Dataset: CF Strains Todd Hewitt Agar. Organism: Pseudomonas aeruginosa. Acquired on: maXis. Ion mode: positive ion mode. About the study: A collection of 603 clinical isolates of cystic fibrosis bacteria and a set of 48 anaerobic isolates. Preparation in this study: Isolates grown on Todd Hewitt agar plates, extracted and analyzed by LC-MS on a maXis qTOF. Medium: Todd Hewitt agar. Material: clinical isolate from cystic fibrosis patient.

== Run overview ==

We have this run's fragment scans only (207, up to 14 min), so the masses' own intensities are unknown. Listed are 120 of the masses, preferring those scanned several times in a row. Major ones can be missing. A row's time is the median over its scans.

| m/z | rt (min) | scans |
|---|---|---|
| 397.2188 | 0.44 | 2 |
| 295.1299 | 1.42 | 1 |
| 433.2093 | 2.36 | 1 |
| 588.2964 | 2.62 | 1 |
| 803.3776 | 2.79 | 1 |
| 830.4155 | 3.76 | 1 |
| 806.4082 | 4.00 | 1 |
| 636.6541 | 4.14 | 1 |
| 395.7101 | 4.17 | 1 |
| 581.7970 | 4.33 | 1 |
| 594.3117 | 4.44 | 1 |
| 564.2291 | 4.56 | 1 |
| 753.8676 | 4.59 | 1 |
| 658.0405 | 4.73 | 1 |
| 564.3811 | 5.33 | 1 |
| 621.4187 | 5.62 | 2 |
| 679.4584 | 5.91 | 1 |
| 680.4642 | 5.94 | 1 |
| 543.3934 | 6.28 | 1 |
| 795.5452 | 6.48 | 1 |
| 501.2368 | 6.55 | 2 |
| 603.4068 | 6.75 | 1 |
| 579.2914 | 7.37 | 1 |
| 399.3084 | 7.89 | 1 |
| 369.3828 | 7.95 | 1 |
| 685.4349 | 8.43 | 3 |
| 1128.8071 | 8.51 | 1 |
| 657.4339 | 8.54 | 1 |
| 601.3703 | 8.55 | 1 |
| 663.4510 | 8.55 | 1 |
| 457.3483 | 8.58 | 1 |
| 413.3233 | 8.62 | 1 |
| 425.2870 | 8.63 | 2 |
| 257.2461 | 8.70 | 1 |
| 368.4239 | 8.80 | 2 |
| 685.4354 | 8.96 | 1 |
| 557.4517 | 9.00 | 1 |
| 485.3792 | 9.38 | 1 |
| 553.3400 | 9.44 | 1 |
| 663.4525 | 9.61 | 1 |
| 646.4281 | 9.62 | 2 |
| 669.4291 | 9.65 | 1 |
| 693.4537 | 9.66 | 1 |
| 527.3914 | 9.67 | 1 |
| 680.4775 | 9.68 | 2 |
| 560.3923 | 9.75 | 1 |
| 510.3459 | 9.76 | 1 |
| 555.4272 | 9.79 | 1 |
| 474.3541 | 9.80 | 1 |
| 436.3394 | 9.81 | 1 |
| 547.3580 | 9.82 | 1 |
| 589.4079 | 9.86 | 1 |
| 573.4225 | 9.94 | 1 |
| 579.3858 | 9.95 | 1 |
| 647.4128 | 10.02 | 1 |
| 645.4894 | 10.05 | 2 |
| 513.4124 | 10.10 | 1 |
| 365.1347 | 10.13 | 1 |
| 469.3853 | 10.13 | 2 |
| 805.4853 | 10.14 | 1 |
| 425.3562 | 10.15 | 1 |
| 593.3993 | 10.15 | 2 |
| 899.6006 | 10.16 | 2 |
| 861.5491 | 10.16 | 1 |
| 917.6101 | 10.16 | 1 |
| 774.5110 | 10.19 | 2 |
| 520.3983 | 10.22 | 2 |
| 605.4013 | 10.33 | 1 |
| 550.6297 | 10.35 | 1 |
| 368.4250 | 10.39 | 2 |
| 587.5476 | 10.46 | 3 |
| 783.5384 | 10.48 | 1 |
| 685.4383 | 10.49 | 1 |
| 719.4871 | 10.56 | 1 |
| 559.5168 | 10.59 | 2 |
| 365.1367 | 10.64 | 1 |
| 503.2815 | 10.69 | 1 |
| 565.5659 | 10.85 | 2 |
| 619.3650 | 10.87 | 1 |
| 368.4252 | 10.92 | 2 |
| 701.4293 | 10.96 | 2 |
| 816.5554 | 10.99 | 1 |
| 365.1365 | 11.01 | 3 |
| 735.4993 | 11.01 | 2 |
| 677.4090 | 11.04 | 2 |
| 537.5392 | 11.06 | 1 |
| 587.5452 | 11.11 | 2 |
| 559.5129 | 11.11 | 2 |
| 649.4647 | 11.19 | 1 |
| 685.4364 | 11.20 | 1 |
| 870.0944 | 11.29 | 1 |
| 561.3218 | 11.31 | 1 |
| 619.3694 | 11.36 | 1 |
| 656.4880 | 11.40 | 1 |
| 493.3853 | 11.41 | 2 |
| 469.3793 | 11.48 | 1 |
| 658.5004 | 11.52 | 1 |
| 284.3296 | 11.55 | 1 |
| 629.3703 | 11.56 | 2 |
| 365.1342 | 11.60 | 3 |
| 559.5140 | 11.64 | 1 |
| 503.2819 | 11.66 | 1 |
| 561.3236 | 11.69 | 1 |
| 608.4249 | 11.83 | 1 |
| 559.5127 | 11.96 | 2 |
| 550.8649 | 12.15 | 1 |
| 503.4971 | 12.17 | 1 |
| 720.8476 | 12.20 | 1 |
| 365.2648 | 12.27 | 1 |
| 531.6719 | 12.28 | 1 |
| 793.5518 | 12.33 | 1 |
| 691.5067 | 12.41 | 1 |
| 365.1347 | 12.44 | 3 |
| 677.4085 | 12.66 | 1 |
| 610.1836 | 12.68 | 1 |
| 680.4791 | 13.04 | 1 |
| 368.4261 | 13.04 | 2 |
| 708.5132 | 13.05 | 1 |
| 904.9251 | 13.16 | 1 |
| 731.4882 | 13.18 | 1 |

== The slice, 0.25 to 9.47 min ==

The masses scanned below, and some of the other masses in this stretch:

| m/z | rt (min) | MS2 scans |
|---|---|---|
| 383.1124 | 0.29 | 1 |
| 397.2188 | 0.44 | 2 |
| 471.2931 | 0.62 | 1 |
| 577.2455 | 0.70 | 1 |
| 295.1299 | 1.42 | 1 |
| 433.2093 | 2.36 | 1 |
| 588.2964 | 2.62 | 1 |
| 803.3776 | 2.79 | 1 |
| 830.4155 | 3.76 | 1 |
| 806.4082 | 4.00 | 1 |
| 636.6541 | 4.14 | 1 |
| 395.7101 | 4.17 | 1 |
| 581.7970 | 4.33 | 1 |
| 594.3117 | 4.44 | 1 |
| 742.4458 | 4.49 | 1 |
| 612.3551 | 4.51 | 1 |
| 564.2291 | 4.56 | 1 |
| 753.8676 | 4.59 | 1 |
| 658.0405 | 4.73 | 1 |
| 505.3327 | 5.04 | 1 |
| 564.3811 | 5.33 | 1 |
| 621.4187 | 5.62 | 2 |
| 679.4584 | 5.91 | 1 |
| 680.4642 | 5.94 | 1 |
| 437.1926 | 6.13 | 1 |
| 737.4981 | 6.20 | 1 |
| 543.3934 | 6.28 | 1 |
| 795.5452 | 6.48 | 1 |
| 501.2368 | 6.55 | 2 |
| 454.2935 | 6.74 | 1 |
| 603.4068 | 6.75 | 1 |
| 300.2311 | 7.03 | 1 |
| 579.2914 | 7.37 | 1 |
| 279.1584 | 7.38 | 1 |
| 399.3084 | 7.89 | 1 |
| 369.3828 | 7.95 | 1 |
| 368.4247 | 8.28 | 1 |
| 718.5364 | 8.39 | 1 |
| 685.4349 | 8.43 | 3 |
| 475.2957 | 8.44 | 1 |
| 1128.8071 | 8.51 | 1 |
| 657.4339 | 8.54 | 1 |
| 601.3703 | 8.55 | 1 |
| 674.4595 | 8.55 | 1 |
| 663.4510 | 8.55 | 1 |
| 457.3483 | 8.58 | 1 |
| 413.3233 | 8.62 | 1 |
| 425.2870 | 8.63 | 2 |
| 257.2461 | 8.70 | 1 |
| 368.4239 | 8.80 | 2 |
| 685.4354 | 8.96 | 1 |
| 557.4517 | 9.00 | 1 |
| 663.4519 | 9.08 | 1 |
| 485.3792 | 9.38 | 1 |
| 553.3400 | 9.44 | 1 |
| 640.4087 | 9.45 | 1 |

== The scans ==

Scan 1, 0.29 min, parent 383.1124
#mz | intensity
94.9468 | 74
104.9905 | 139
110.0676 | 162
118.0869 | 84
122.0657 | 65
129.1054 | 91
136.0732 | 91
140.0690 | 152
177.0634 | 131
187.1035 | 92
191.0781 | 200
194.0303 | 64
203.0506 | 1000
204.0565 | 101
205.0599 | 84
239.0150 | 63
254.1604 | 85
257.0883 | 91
Ion formula probably C12H24NaO12+. This scan alone may not settle the call. Estimated probability 0.89.
Annotated peaks: 203.0506 C6H12NaO6+

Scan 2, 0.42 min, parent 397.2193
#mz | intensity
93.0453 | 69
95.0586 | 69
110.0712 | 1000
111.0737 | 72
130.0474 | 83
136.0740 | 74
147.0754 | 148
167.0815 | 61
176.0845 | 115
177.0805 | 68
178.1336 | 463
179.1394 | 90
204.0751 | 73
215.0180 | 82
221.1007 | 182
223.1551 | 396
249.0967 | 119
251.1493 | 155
Tentatively CC(C)CC(NC(=O)C(N)Cc1cnc[nH]1)C(=O)NC(CCC(N)=O)C(=O)O or a related isomer (C17H28N6O5, [M+H]+). Estimated probability 0.51. Class: Polypeptides.
Annotated peaks: 251.1493 C12H19N4O2+; 249.0967 C11H13N4O3+; 204.0751 C10H10N3O2+; 178.1336 C10H16N3+; 167.0815 C8H11N2O2+; 147.0754 C5H11N2O3+; 110.0712 C5H8N3+; 93.0453 C5H5N2+
Ranked candidates for C17H28N6O5 [M+H]+: 9% CC(C)CC(NC(=O)C(N)Cc1cnc[nH]1)C(=O)NC(CCC(N)=O)C(=O)O; 4% CCC(C)C(NC(=O)C(N)Cc1cnc[nH]1)C(=O)NC(CCC(N)=O)C(=O)O; 87% other

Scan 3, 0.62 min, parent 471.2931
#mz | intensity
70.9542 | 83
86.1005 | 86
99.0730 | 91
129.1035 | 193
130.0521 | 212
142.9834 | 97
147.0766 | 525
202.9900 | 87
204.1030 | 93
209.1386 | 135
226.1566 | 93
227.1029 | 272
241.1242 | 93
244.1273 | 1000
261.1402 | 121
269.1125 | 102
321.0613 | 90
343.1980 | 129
Ion formula probably C21H39N6O6+. Estimated probability 0.60.
Annotated peaks: 269.1125 C12H17N2O5+; 244.1273 C10H18N3O4+; 226.1566 C16H20N+; 147.0766 C5H11N2O3+
Ranked candidates for C21H38N6O6 [M+H]+: 5% CC(C)C(N)C(=O)NC(CCCCN)C(=O)N1CCCC1C(=O)NC(CCC(N)=O)C(=O)O (in silico); 5% CC(C)C(NC(=O)C(N)CCCCN)C(=O)N1CCCC1C(=O)NC(CCC(N)=O)C(=O)O (in silico); 90% other

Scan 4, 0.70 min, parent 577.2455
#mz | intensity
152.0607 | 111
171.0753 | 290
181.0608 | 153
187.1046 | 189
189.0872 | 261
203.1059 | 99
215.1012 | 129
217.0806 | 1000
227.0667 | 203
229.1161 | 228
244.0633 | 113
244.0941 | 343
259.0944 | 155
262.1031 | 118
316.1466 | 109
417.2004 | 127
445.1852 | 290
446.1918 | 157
C22H37N6O12+; most likely C22H36N6O12 as [M+H]+. No structure assigned. Estimated probability 0.86.
Annotated peaks: 262.1031 C9H16N3O6+; 217.0806 C8H13N2O5+; 215.1012 C9H15N2O4+; 203.1059 C13H15O2+; 181.0608 C8H9N2O3+; 171.0753 C7H11N2O3+

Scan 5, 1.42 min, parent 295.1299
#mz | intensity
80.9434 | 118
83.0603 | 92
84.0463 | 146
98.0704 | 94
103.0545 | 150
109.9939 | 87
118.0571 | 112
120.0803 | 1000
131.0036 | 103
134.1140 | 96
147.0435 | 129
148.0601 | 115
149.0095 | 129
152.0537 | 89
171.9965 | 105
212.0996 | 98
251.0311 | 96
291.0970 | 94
C14H19N2O5+; most likely C14H18N2O5 as [M+H]+. No structure assigned. Estimated probability 0.93. Class: Carboxylic acids and derivatives.
Annotated peaks: 152.0537 C4H10NO5+; 148.0601 C5H10NO4+; 147.0435 C9H7O2+; 120.0803 C8H10N+; 103.0545 C8H7+; 83.0603 C4H7N2+
Ranked candidates for C14H18N2O5 [M+H]+: 25% Glutamylphenylalanine, NC(CCC(=O)NC(Cc1ccccc1)C(=O)O)C(=O)O; 75% other

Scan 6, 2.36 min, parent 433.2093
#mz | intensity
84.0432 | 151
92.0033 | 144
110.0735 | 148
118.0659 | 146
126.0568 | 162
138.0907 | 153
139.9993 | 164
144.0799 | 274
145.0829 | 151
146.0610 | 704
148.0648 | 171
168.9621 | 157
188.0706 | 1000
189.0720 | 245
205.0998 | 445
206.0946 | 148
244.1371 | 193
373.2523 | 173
C21H29N4O6+; most likely C21H28N4O6 as [M+H]+. No structure assigned. Estimated probability 0.82. Class: Carboxylic acids and derivatives.
Annotated peaks: 206.0946 C15H12N+; 205.0998 C16H13+; 188.0706 C11H10NO2+; 144.0799 C10H10N+; 138.0907 C8H12NO+; 118.0659 C8H8N+; 84.0432 C4H6NO+
Ranked candidates for C21H28N4O6 [M+H]+: 6% CC(C)C(NC(=O)C(N)CCC(=O)O)C(=O)NC(Cc1c[nH]c2ccccc12)C(=O)O; 6% CC(C)(C)OC(=O)NC(CCC(=O)NC(Cc1c[nH]c2ccccc12)C(=O)O)C(N)=O; 5% CC(C)C(NC(=O)C(N)CCC(=O)NC(Cc1c[nH]c2ccccc12)C(=O)O)C(=O)O (in silico); 4% CC(C)C(N)C(=O)NC(CCC(=O)O)C(=O)NC(Cc1c[nH]c2ccccc12)C(=O)O; 3% CC(C)C(NC(=O)CCC(N)C(=O)O)C(=O)NC(Cc1c[nH]c2ccccc12)C(=O)O (in silico); 76% other

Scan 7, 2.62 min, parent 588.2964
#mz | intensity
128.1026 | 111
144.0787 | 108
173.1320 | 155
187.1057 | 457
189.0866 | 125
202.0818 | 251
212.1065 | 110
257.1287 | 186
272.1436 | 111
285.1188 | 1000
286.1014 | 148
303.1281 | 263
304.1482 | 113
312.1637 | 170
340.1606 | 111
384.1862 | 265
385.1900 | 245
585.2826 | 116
C24H42N7O10+; most likely C24H41N7O10 as [M+H]+. No structure assigned. This scan alone may not settle the call. Estimated probability 0.86.
Annotated peaks: 385.1900 C13H29N4O9+; 257.1287 C15H17N2O2+; 212.1065 C14H14NO+; 173.1320 C13H17+

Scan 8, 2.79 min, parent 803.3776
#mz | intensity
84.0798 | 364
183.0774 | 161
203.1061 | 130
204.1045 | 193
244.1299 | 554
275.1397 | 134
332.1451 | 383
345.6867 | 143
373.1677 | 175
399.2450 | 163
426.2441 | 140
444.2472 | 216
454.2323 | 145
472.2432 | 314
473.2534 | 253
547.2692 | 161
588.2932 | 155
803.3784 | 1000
Small ions: 84.0798 C5H10N+. Commonly read as 84.0798 (lysine or pipecolate immonium), though other structures fit.

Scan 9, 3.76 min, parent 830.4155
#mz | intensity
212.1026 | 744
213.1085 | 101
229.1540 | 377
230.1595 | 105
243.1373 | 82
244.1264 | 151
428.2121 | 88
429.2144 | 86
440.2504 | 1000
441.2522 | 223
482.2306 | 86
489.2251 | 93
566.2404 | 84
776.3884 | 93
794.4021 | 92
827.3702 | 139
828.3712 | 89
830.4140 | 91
C36H60N7O15+; most likely C36H59N7O15 as [M+H]+. No structure assigned. This scan alone may not settle the call. Estimated probability 0.76.
Annotated peaks: 830.4140 C36H60N7O15+ (precursor); 776.3884 C34H58N5O15+ (C2H2N2 lost); 243.1373 C16H19O2+; 229.1540 C11H21N2O3+; 212.1026 C9H14N3O3+

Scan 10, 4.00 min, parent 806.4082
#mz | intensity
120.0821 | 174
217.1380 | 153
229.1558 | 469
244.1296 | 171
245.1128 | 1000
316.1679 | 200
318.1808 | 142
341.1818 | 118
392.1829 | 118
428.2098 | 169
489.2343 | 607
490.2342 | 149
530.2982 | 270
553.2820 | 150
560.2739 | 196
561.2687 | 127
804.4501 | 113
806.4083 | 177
Tentatively CC(NC(=O)C(NC(=O)C(N)Cc1ccccc1)C(C)C)C(=O)N1CCCC1C(=O)NC(Cc1ccccc1)C(=O)N1CCCC1C(=O)NC(CCC(=O)O)C(=O)O or a related isomer (C41H55N7O10, [M+H]+). Estimated probability 0.53. Class: Carboxylic acids and derivatives.
Annotated peaks: 806.4083 C41H56N7O10+ (precursor); 318.1808 C17H24N3O3+

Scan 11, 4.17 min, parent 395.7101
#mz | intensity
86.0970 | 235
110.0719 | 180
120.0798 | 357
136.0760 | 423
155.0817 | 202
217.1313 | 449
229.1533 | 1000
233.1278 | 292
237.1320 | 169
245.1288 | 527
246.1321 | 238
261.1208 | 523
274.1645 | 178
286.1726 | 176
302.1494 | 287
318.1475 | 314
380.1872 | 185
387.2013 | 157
Small ions: 86.0970 C5H12N+. Commonly read as 86.0970 (leucine or isoleucine immonium), though other structures fit.

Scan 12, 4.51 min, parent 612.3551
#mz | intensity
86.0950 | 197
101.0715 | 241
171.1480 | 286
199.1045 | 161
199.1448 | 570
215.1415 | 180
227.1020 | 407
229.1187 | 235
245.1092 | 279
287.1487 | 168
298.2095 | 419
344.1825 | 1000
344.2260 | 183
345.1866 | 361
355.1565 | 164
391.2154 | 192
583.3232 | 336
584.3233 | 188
Neutral losses: C2H4 to 584.3233. Small ions: 101.0715 C4H9N2O+, 86.0950 C5H12N+. Commonly read as 86.0950 (leucine or isoleucine immonium), though other structures fit.

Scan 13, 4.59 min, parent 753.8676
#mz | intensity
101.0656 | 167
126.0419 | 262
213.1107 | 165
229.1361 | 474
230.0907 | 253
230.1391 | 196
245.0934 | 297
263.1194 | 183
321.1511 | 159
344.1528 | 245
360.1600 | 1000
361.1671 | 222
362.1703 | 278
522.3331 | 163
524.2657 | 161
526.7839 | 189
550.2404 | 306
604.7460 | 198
Not annotated.

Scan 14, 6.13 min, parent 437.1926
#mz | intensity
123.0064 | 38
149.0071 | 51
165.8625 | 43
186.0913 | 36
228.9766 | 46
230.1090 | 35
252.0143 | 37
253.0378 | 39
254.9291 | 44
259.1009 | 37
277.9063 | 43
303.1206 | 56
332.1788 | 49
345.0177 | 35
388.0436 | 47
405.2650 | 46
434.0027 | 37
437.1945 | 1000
Ion formula probably C24H30NaO6+. This ion alone may not settle the call.

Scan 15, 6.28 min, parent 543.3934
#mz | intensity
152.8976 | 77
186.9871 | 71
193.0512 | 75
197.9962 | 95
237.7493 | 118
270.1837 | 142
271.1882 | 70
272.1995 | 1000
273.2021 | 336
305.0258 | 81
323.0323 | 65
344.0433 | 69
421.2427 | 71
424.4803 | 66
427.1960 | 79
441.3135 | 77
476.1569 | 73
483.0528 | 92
Ion formula probably C36H51N2O2+. This scan alone may not settle the call. Estimated probability 0.81.
Annotated peaks: 441.3135 C32H41O+; 272.1995 C18H26NO+; 270.1837 C18H24NO+

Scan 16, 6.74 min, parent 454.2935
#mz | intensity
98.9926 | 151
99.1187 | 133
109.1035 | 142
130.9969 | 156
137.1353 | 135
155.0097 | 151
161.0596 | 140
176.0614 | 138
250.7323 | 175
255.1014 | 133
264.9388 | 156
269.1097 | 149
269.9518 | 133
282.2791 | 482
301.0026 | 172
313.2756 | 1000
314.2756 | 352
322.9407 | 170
Lipid: LPE 16:0 (C21H44NO7P, [M+H]+). The spectrum gives chain length, not branching or attachment site.
Annotated peaks: 282.2791 C18H36NO+; 161.0596 C10H9O2+; 155.0097 C3H8O5P+

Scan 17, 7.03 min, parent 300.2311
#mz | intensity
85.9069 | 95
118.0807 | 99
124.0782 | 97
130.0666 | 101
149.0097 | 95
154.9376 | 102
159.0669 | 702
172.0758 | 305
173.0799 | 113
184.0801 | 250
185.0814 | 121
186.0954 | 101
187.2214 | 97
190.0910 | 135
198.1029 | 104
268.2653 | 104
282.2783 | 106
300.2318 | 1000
C20H30NO+; most likely C20H29NO as [M+H]+. No structure assigned.

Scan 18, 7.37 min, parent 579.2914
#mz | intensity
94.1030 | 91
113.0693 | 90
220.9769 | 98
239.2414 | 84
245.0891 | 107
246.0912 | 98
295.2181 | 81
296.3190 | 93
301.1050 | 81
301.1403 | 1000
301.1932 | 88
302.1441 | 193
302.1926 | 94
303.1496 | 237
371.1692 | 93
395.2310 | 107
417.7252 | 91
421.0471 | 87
Ion formula probably C32H44NaO8+. This scan alone may not settle the call. Estimated probability 0.82.
Annotated peaks: 395.2310 C27H32NaO+

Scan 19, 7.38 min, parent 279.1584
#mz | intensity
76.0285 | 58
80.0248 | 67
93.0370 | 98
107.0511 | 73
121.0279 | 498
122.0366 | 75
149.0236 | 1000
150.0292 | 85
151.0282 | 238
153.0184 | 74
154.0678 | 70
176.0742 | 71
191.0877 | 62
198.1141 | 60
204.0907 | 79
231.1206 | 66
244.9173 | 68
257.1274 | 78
C16H23O4+; most likely C16H22O4 as [M+H]+. No structure assigned. Estimated probability 0.95. Class: Benzene and substituted derivatives.
Annotated peaks: 153.0184 C7H5O4+; 149.0236 C8H5O3+; 121.0279 C7H5O2+

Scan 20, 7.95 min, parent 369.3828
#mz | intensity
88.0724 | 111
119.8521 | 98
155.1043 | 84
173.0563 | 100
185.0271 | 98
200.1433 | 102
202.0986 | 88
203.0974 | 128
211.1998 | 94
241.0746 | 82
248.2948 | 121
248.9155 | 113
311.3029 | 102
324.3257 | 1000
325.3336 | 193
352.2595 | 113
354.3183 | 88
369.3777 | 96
C23H49N2O+; most likely C23H48N2O as [M+H]+. No structure assigned. Estimated probability 0.87.
Annotated peaks: 324.3257 C21H42NO+ (C2H7N lost); 311.3029 C19H39N2O+ (C4H10 lost)
Ranked candidates for C23H48N2O [M+H]+: 32% Stearamidopropyl dimethylamine, CCCCCCCCCCCCCCCCCC(=O)NCCCN(C)C; 14% N-[3-(dimethylamino)propyl]-16-methylheptadecanamide, CC(C)CCCCCCCCCCCCCCC(=O)NCCCN(C)C; 4% N-[1-(dimethylamino)propan-2-yl]octadecanamide, CCCCCCCCCCCCCCCCCC(=O)NC(C)CN(C)C; 50% other

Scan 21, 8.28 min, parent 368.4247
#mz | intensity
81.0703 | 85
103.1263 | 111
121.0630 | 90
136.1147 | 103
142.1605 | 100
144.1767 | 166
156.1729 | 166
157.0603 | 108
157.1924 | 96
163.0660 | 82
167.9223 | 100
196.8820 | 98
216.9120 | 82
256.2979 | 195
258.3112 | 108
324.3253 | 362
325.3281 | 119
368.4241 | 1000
C25H54N+; most likely C25H54N as [M]+. No structure assigned.

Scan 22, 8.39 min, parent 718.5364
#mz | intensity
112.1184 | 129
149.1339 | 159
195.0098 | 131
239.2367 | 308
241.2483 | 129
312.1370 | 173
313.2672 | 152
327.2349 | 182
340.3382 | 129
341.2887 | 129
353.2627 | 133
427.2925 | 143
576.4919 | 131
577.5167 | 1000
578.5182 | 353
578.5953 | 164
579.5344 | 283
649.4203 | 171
Level 3: PE 34:1 | C39H76NO8P | [M+H]+. Sum composition; the individual chains are not resolved.
Annotated peaks: 579.5344 C37H71O4+; 577.5167 C37H69O4+; 239.2367 C16H31O+

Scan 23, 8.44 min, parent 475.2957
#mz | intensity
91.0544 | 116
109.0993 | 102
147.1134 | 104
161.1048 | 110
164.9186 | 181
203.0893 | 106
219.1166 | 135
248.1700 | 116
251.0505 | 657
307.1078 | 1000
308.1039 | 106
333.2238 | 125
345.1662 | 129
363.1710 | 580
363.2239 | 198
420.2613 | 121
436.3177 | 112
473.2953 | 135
Ion formula probably C28H44O4P+. Estimated probability 0.60. Class: Organic phosphoric acids and derivatives.
Annotated peaks: 363.1710 C20H28O4P+; 307.1078 C16H20O4P+; 219.1166 C17H15+; 91.0544 C7H7+
Ranked candidates for C28H43O4P [M+H]+: 37% CC(C)(C)CC(C)(C)c1ccc(OP(=O)(O)Oc2ccc(C(C)(C)CC(C)(C)C)cc2)cc1; 5% bis(2,4-ditert-butylphenyl) hydrogen phosphate, CC(C)(C)c1ccc(OP(=O)(O)Oc2ccc(C(C)(C)C)cc2C(C)(C)C)c(C(C)(C)C)c1; 58% other

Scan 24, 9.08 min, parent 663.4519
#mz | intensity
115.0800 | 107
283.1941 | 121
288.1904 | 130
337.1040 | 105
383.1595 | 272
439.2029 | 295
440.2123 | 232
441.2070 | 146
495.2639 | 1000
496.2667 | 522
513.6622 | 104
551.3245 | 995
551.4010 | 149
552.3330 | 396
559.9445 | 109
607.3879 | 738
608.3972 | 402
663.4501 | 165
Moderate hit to Tris(2,4-di-tert-butylphenyl)phosphate, CC(C)(C)c1ccc(OP(=O)(Oc2ccc(C(C)(C)C)cc2C(C)(C)C)Oc2ccc(C(C)(C)C)cc2C(C)(C)C)c(C(C)(C)C)c1; C42H63O4P as [M+H]+. The formula is firmer than the structure. Class: Organic phosphoric acids and derivatives.
Annotated peaks: 663.4501 C42H64O4P+ (precursor); 607.3879 C38H56O4P+ (C4H8 lost); 551.3245 C34H48O4P+; 495.2639 C30H40O4P+; 439.2029 C26H32O4P+

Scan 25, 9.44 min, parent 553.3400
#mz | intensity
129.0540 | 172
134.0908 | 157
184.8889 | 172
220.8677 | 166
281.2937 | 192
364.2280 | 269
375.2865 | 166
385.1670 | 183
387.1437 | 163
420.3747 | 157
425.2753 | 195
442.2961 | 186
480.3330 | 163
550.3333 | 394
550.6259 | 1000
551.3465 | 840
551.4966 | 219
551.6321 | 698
No annotation.

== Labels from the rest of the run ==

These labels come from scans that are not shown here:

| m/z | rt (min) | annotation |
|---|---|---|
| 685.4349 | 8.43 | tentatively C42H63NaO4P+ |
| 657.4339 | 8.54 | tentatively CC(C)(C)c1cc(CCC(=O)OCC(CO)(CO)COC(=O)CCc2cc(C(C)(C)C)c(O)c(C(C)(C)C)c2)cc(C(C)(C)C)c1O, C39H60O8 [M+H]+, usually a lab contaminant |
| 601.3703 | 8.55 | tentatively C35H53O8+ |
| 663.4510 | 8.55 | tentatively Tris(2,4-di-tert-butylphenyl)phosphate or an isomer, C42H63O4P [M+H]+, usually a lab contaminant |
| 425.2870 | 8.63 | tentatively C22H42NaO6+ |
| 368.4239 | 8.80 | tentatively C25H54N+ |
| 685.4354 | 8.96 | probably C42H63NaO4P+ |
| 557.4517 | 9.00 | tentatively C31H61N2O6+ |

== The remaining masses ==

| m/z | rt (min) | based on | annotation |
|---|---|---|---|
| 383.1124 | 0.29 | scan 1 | tentatively C12H24NaO12+ |
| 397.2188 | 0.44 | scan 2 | tentatively CC(C)CC(NC(=O)C(N)Cc1cnc[nH]1)C(=O)NC(CCC(N)=O)C(=O)O or an isomer, C17H28N6O5 [M+H]+ |
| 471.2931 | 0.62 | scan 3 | tentatively C21H39N6O6+ |
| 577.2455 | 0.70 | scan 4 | probably C22H36N6O12 [M+H]+ |
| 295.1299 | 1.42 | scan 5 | probably C14H18N2O5 [M+H]+ |
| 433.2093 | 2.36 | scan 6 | probably C21H28N4O6 [M+H]+ |
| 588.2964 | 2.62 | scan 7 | probably C24H41N7O10 [M+H]+ |
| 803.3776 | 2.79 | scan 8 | unlabelled |
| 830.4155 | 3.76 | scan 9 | probably C36H59N7O15 [M+H]+ |
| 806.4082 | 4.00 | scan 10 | tentatively CC(NC(=O)C(NC(=O)C(N)Cc1ccccc1)C(C)C)C(=O)N1CCCC1C(=O)NC(Cc1ccccc1)C(=O)N1CCCC1C(=O)NC(CCC(=O)O)C(=O)O or an isomer, C41H55N7O10 [M+H]+ |
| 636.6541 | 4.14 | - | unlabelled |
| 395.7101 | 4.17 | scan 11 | unlabelled |
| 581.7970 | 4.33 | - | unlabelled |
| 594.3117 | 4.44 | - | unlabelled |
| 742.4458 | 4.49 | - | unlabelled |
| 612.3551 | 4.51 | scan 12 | unlabelled |
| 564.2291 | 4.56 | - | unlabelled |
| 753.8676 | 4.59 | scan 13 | unlabelled |
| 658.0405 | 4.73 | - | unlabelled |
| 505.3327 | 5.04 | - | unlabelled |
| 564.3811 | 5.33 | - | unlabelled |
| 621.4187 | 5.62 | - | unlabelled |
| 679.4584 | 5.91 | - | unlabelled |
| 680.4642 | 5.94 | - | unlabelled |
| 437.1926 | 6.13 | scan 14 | tentatively C24H30NaO6+ |
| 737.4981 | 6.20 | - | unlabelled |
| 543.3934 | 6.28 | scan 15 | tentatively C36H51N2O2+ |
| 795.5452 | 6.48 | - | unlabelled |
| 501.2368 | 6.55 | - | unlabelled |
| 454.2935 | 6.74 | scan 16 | LPE 16:0, C21H44NO7P [M+H]+ |
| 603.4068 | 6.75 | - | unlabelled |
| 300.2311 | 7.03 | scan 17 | probably C20H29NO [M+H]+ |
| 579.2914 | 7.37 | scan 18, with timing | probably [2M+Na]+ of the molecule that gives 279.1584 (C16H22O4) |
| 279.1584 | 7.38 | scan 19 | probably C16H22O4 [M+H]+ |
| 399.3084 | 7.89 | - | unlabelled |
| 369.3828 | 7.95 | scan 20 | probably C23H48N2O [M+H]+ |
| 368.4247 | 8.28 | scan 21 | probably C25H54N [M]+ |
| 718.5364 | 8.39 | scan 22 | PE 34:1, C39H76NO8P [M+H]+ |
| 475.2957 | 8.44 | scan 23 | tentatively C28H44O4P+ |
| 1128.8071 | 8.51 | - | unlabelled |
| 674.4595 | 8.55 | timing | probably [M+NH4]+ of the molecule that gives 657.4339 (C39H60O8), usually a lab contaminant |
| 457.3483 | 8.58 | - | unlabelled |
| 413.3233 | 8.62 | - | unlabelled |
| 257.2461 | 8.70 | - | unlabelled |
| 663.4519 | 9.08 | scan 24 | tentatively Tris(2,4-di-tert-butylphenyl)phosphate or an isomer, C42H63O4P [M+H]+, usually a lab contaminant |
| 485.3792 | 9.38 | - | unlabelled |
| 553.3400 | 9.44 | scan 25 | unlabelled |
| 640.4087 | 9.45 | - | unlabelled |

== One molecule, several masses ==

- At 7.38 min, 2 masses probably come from one molecule, C16H22O4: 279.1584 [M+H]+ and 579.2914 [2M+Na]+.
- At 8.54 min, 2 masses probably come from one molecule, tentatively CC(C)(C)c1cc(CCC(=O)OCC(CO)(CO)COC(=O)CCc2cc(C(C)(C)C)c(O)c(C(C)(C)C)c2)cc(C(C)(C)C)c1O (C39H60O8), usually a lab contaminant: 657.4339 [M+H]+ and 674.4595 [M+NH4]+.